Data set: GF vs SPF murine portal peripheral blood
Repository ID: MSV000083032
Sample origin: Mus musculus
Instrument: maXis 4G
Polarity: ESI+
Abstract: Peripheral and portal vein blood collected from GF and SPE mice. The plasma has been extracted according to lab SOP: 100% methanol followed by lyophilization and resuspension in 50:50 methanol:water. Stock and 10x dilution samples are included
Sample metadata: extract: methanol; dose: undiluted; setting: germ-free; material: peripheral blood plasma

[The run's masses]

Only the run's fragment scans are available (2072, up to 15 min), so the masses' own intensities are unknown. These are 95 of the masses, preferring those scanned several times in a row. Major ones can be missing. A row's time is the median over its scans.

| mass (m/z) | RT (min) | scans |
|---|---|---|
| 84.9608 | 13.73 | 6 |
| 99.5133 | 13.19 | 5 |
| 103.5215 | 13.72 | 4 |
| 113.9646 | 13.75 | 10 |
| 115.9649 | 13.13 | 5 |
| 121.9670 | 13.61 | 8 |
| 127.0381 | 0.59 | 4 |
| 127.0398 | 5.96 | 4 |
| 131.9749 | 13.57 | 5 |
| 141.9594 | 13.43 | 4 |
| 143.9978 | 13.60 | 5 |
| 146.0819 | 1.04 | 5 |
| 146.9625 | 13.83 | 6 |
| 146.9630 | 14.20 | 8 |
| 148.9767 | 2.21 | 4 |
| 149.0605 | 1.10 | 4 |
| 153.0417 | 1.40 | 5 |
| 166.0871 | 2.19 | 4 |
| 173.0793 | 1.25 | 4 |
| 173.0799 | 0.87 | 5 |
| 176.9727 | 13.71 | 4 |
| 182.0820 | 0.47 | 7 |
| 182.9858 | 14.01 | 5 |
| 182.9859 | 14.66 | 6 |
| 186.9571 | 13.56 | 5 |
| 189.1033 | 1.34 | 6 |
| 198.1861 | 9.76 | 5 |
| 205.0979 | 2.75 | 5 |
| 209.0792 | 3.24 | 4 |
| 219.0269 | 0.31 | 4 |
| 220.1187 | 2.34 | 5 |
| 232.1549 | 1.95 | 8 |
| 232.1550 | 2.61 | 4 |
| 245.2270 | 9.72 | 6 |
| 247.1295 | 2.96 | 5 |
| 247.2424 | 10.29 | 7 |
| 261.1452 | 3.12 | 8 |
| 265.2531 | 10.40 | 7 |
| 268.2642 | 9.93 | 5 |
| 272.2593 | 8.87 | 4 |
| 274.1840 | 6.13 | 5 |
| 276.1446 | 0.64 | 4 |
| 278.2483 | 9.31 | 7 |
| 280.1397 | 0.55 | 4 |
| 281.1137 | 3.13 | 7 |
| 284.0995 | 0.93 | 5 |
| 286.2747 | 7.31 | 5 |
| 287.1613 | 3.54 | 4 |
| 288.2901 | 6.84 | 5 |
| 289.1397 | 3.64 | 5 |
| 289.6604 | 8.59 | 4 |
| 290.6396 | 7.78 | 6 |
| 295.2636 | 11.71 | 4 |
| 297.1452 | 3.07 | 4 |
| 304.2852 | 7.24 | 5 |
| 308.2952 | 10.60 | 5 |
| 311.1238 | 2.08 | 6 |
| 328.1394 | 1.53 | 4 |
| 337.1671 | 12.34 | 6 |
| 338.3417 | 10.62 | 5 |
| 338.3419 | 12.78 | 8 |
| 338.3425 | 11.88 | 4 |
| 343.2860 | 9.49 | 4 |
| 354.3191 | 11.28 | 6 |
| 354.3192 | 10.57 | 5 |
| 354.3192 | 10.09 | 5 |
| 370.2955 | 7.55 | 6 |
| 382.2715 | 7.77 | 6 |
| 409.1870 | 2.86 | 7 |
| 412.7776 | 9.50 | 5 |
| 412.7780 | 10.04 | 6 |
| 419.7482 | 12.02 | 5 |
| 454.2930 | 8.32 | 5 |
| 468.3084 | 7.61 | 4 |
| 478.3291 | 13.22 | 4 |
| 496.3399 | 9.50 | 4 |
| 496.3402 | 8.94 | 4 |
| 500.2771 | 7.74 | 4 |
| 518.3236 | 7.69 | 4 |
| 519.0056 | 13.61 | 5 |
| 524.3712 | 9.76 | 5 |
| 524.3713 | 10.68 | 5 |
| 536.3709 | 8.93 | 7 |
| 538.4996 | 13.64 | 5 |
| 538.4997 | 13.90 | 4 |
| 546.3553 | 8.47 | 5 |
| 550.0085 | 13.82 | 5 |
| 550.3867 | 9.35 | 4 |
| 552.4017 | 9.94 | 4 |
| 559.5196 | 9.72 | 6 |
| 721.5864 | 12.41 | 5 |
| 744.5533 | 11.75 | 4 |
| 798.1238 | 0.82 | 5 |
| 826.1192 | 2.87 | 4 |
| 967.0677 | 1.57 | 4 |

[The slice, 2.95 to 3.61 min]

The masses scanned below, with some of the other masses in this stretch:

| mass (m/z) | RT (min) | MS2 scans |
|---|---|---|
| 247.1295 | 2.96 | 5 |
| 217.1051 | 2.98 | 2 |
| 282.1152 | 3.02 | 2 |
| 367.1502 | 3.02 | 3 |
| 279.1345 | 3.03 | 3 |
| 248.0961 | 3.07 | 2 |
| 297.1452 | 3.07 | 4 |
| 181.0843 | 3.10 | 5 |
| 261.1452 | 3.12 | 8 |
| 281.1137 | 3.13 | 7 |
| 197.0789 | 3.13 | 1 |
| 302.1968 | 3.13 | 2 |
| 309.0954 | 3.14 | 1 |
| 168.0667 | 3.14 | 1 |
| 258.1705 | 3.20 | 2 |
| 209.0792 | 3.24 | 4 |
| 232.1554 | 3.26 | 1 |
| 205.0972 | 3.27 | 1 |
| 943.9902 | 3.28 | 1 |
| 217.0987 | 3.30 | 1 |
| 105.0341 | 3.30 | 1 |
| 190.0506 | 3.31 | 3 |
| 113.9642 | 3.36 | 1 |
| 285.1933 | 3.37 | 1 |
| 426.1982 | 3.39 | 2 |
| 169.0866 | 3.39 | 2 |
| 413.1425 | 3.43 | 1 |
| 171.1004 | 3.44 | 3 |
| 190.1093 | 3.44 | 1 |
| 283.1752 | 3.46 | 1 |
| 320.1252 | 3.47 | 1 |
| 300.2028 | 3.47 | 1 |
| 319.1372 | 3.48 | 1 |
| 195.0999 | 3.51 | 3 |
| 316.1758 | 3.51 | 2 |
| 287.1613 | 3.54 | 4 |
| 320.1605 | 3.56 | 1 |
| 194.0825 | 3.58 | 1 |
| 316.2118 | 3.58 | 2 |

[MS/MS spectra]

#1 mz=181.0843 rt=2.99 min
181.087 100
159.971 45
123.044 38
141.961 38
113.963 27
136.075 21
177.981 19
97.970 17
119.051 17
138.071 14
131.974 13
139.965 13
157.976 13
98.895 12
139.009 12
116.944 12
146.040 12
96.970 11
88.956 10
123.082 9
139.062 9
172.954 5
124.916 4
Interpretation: Likely inorganic or metal-containing ion. This scan alone may not settle the call. Estimated probability 0.74.

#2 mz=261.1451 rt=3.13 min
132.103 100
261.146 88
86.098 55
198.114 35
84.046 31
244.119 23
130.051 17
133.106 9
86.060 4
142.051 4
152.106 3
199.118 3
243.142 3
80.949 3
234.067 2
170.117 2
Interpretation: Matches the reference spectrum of gamma-Glutamylleucine. Formula C11H20N2O5, ion [M+H]+, structure N(C(=O)CCC(N)C(=O)O)C(CC(C)C)C(=O)O. Isomers are not excluded.
Fragment ions: 261.146 precursor; 244.119 C11H18NO5+ (loss of NH3); 198.114 C10H16NO3+ (loss of CH5NO2); 142.051 C6H8NO3+ (loss of C5H13NO2); 132.103 C6H14NO2+ (loss of C5H7NO3); 130.051 C5H8NO3+ (loss of C6H13NO2); 86.060 C4H8NO+ (loss of C7H13NO4)

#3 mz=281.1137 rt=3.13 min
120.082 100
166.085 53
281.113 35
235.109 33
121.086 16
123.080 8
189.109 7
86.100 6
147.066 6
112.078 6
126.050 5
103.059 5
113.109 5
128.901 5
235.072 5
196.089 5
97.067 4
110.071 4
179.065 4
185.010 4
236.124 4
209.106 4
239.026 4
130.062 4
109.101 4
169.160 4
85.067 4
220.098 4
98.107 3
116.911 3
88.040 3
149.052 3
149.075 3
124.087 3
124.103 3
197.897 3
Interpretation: Likely formula C13H16N2O5 ([M+H]+, ion C13H17N2O5+). Estimated probability 0.98.
Fragment ions: 281.113 precursor; 235.109 C12H15N2O3+ (loss of CH2O2); 235.072 C11H11N2O4+ (loss of C2H6O); 147.066 C6H11O4+ (loss of C7H6N2O); 120.082 C8H10N+ (loss of C5H7NO5)

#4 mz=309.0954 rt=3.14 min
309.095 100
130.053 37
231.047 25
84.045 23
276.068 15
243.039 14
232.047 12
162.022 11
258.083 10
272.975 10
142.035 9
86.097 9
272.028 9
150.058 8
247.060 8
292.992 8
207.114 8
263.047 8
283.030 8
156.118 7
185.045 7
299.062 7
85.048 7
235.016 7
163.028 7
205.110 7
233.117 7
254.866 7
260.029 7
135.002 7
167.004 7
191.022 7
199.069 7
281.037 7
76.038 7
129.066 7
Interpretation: Fragments with one fitting formula: 86.097 C5H12N+, 84.045 C4H6NO+.

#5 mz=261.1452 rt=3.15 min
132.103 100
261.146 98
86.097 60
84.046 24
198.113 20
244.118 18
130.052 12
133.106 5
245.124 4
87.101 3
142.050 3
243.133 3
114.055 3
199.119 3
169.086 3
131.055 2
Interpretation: [M+H]+, C11H20N2O5, CC(C)CC(NC(=O)CCC(N)C(=O)O)C(=O)O, gamma-Glutamylleucine [level 2] Stereochemistry is not determined.
Fragment ions: 261.146 precursor; 198.113 C10H16NO3+ (loss of CH5NO2); 169.086 C9H13O3+ (loss of C2H8N2O2); 142.050 C6H8NO3+ (loss of C5H13NO2); 132.103 C6H14NO2+ (loss of C5H7NO3); 130.052 C5H8NO3+ (loss of C6H13NO2); 86.097 C5H12N+ (loss of C6H9NO5); 84.046 C4H6NO+ (loss of C7H15NO4)

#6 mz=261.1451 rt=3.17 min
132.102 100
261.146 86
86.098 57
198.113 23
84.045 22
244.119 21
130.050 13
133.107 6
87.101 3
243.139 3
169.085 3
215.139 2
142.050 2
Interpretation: [M+H]+, C11H20N2O5, C(C)(C)CC(NC(=O)CCC(N)C(=O)O)C(=O)O, gamma-Glutamylleucine [level 2] Stereochemistry is not determined. (Carboxylic acids and derivatives).
Fragment ions: 261.146 precursor; 244.119 C11H18NO5+ (loss of NH3); 198.113 C10H16NO3+ (loss of CH5NO2); 132.102 C6H14NO2+ (loss of C5H7NO3); 130.050 C5H8NO3+ (loss of C6H13NO2); 86.098 C5H12N+ (loss of C6H9NO5); 84.045 C4H6NO+ (loss of C7H15NO4)

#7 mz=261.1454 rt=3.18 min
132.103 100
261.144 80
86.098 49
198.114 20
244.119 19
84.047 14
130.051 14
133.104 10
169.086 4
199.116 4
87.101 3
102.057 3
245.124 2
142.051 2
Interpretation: Putatively gamma-Glutamylleucine (C11H20N2O5, [M+H]+): CC(C)CC(NC(=O)CCC(N)C(=O)O)C(=O)O No standard was run, so an isomer is possible. Belongs to Carboxylic acids and derivatives.
Fragment ions: 261.144 precursor; 244.119 C11H18NO5+ (loss of NH3); 198.114 C10H16NO3+ (loss of CH5NO2); 142.051 C6H8NO3+ (loss of C5H13NO2); 132.103 C6H14NO2+ (loss of C5H7NO3); 130.051 C5H8NO3+ (loss of C6H13NO2); 86.098 C5H12N+ (loss of C6H9NO5)

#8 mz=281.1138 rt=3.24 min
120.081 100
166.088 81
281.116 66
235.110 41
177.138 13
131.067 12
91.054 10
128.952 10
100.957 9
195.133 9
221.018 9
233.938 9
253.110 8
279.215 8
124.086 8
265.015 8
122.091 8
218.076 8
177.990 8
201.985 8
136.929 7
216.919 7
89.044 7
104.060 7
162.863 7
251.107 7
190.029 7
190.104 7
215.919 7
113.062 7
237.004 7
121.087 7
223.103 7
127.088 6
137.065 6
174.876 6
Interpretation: Likely formula C13H16N2O5 ([M+H]+, ion C13H17N2O5+). Estimated probability 0.90. Class: Carboxylic acids and derivatives.
Ranked candidates for C13H16N2O5 [M+H]+: beta-aspartyl-phenylalanine, NC(CC(=O)NC(Cc1ccccc1)C(=O)O)C(=O)O: 0.22; Asp-Phe, NC(CC(=O)O)C(=O)NC(Cc1ccccc1)C(=O)O: 0.19; H-phe-asp-oh, NC(Cc1ccccc1)C(=O)NC(CC(=O)O)C(=O)O: 0.09; other: 0.50
Fragment ions: 281.116 precursor; 166.088 C9H12NO2+ (loss of C4H5NO3); 127.088 C6H11N2O+ (loss of C7H6O4); 121.087 C5H13O3+ (loss of C8H4N2O2); 120.081 C8H10N+ (loss of C5H7NO5); 91.054 C7H7+ (loss of C6H10N2O5)

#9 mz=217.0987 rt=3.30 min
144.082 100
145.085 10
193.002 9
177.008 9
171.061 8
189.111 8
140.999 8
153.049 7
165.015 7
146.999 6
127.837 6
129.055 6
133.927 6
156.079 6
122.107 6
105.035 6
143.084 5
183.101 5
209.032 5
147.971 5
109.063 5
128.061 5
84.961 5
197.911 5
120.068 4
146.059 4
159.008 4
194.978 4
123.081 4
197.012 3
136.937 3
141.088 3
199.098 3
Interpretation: Fragments with one fitting formula: 144.082 C10H10N+.

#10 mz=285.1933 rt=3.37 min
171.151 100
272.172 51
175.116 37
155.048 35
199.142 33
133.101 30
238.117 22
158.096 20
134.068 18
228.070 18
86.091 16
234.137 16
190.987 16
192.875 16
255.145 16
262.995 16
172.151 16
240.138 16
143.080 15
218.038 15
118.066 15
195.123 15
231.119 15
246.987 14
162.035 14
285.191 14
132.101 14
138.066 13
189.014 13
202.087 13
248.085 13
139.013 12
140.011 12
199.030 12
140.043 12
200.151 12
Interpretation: Mass differences fit C2H7N to 240.138. Fragments with one fitting formula: 171.151 C9H19N2O+, 133.101 C10H13+, 118.066 C8H8N+.

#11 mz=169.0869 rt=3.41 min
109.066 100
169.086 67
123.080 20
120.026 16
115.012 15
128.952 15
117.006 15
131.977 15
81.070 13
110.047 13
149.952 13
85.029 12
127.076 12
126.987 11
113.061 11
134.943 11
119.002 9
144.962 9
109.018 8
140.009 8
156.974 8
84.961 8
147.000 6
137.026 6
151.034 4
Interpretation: The ion is C9H13O3+. This scan alone may not settle the call.

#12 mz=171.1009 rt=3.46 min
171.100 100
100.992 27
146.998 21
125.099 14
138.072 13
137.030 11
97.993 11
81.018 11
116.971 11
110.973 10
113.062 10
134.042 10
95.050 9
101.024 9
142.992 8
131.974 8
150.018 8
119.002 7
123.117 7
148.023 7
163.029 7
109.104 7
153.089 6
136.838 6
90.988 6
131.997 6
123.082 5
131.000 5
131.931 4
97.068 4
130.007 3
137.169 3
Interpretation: Fragments with one fitting formula: 101.024 C4H5O3+, 95.050 C6H7O+.

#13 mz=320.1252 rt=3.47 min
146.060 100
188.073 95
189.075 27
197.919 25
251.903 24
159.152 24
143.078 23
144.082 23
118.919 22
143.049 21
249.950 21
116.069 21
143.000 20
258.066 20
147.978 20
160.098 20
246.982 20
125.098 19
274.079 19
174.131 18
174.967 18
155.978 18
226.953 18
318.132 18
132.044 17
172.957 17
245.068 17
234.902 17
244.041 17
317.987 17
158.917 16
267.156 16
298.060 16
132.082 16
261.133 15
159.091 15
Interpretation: Fragments with one fitting formula: 144.082 C10H10N+, 132.082 C9H10N+.

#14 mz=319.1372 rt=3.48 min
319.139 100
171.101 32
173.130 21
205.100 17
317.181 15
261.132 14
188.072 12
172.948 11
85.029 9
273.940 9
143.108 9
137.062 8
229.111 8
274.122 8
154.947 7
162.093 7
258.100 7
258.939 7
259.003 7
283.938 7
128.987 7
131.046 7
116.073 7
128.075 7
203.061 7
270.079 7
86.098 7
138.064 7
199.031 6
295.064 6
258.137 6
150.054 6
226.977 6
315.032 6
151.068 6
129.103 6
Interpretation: Fragments with one fitting formula: 143.108 C8H15O2+, 129.103 C6H13N2O+, 85.029 C4H5O2+.

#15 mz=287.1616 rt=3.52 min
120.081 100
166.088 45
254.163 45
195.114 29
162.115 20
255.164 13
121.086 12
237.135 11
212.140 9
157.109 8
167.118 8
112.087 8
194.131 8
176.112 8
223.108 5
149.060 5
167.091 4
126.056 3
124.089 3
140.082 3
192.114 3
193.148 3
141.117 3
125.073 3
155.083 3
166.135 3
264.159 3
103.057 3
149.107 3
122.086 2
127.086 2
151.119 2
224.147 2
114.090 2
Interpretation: Fragments with one fitting formula: 157.109 C6H13N4O+, 120.081 C8H10N+.

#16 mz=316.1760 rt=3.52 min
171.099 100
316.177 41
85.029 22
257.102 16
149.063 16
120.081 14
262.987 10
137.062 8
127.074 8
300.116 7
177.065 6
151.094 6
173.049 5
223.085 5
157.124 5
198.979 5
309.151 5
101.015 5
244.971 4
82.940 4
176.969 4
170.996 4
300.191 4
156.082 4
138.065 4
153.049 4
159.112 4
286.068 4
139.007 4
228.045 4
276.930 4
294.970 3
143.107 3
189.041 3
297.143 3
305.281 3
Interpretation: Fragments with one fitting formula: 120.081 C8H10N+, 85.029 C4H5O2+.

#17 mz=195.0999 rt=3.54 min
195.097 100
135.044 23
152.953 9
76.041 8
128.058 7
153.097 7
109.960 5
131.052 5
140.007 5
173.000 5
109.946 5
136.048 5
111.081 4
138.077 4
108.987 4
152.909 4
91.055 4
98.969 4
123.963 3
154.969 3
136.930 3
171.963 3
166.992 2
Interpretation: Fragments with one fitting formula: 111.081 C7H11O+, 91.055 C7H7+.

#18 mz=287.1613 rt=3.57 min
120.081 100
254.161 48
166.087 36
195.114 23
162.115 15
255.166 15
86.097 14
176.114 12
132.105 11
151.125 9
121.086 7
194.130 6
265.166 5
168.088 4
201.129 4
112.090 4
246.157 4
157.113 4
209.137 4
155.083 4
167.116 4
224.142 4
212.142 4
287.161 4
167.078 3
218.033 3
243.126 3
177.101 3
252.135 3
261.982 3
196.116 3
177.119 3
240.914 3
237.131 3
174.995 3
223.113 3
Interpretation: Fragments with one fitting formula: 120.081 C8H10N+, 86.097 C5H12N+.

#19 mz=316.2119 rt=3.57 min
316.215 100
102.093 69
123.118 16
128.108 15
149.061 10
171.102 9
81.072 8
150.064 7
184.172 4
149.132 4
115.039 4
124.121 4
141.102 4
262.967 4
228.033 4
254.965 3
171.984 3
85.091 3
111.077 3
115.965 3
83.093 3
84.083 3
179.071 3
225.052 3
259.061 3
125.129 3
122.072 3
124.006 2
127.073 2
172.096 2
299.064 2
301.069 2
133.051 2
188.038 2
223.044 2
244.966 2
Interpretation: Ion formula probably C16H30NO5+. This scan alone may not settle the call.

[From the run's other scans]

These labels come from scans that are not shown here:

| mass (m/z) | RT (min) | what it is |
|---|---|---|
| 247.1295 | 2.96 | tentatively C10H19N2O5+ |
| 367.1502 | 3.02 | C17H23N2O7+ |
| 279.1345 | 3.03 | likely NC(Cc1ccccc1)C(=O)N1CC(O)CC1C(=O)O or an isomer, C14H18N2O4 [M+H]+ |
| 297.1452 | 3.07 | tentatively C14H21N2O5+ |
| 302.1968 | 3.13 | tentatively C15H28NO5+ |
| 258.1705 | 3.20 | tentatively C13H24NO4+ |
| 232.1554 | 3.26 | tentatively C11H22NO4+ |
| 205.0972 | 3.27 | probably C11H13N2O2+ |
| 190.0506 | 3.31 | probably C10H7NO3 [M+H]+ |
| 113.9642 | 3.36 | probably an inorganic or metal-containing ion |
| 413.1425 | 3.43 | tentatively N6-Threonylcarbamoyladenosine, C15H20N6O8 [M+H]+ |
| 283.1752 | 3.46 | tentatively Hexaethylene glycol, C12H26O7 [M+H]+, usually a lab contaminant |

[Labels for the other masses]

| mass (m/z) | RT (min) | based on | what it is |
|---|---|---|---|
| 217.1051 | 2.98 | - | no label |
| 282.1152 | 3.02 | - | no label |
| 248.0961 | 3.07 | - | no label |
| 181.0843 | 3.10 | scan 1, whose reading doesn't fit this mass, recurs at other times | no label (perhaps background, or a peak's tail) |
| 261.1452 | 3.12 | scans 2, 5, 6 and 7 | putatively gamma-Glutamylleucine or an isomer, C11H20N2O5 [M+H]+ |
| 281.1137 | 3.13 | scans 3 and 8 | probably C13H16N2O5 [M+H]+ |
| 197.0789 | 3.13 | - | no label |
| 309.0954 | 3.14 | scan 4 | no label |
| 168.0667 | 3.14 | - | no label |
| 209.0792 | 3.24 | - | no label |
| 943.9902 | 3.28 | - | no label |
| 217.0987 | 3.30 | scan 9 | no label |
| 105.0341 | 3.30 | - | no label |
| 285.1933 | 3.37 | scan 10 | no label |
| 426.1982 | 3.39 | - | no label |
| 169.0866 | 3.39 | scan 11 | probably C9H13O3+ |
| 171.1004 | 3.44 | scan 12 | no label |
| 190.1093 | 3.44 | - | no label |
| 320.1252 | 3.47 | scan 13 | no label |
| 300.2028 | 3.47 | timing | probably [M+NH4]+ of the molecule that gives 283.1752 (tentatively Hexaethylene glycol), usually a lab contaminant |
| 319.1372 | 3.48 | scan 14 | no label |
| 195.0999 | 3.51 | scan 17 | no label |
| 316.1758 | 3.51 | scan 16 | no label |
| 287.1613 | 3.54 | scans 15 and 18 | no label |
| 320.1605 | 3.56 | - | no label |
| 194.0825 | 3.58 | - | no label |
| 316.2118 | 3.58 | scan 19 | tentatively C16H30NO5+ |

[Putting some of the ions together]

- At 3.46 min, 2 masses probably come from one molecule, tentatively Hexaethylene glycol (C12H26O7), usually a lab contaminant: 283.1752 [M+H]+ and 300.2028 [M+NH4]+.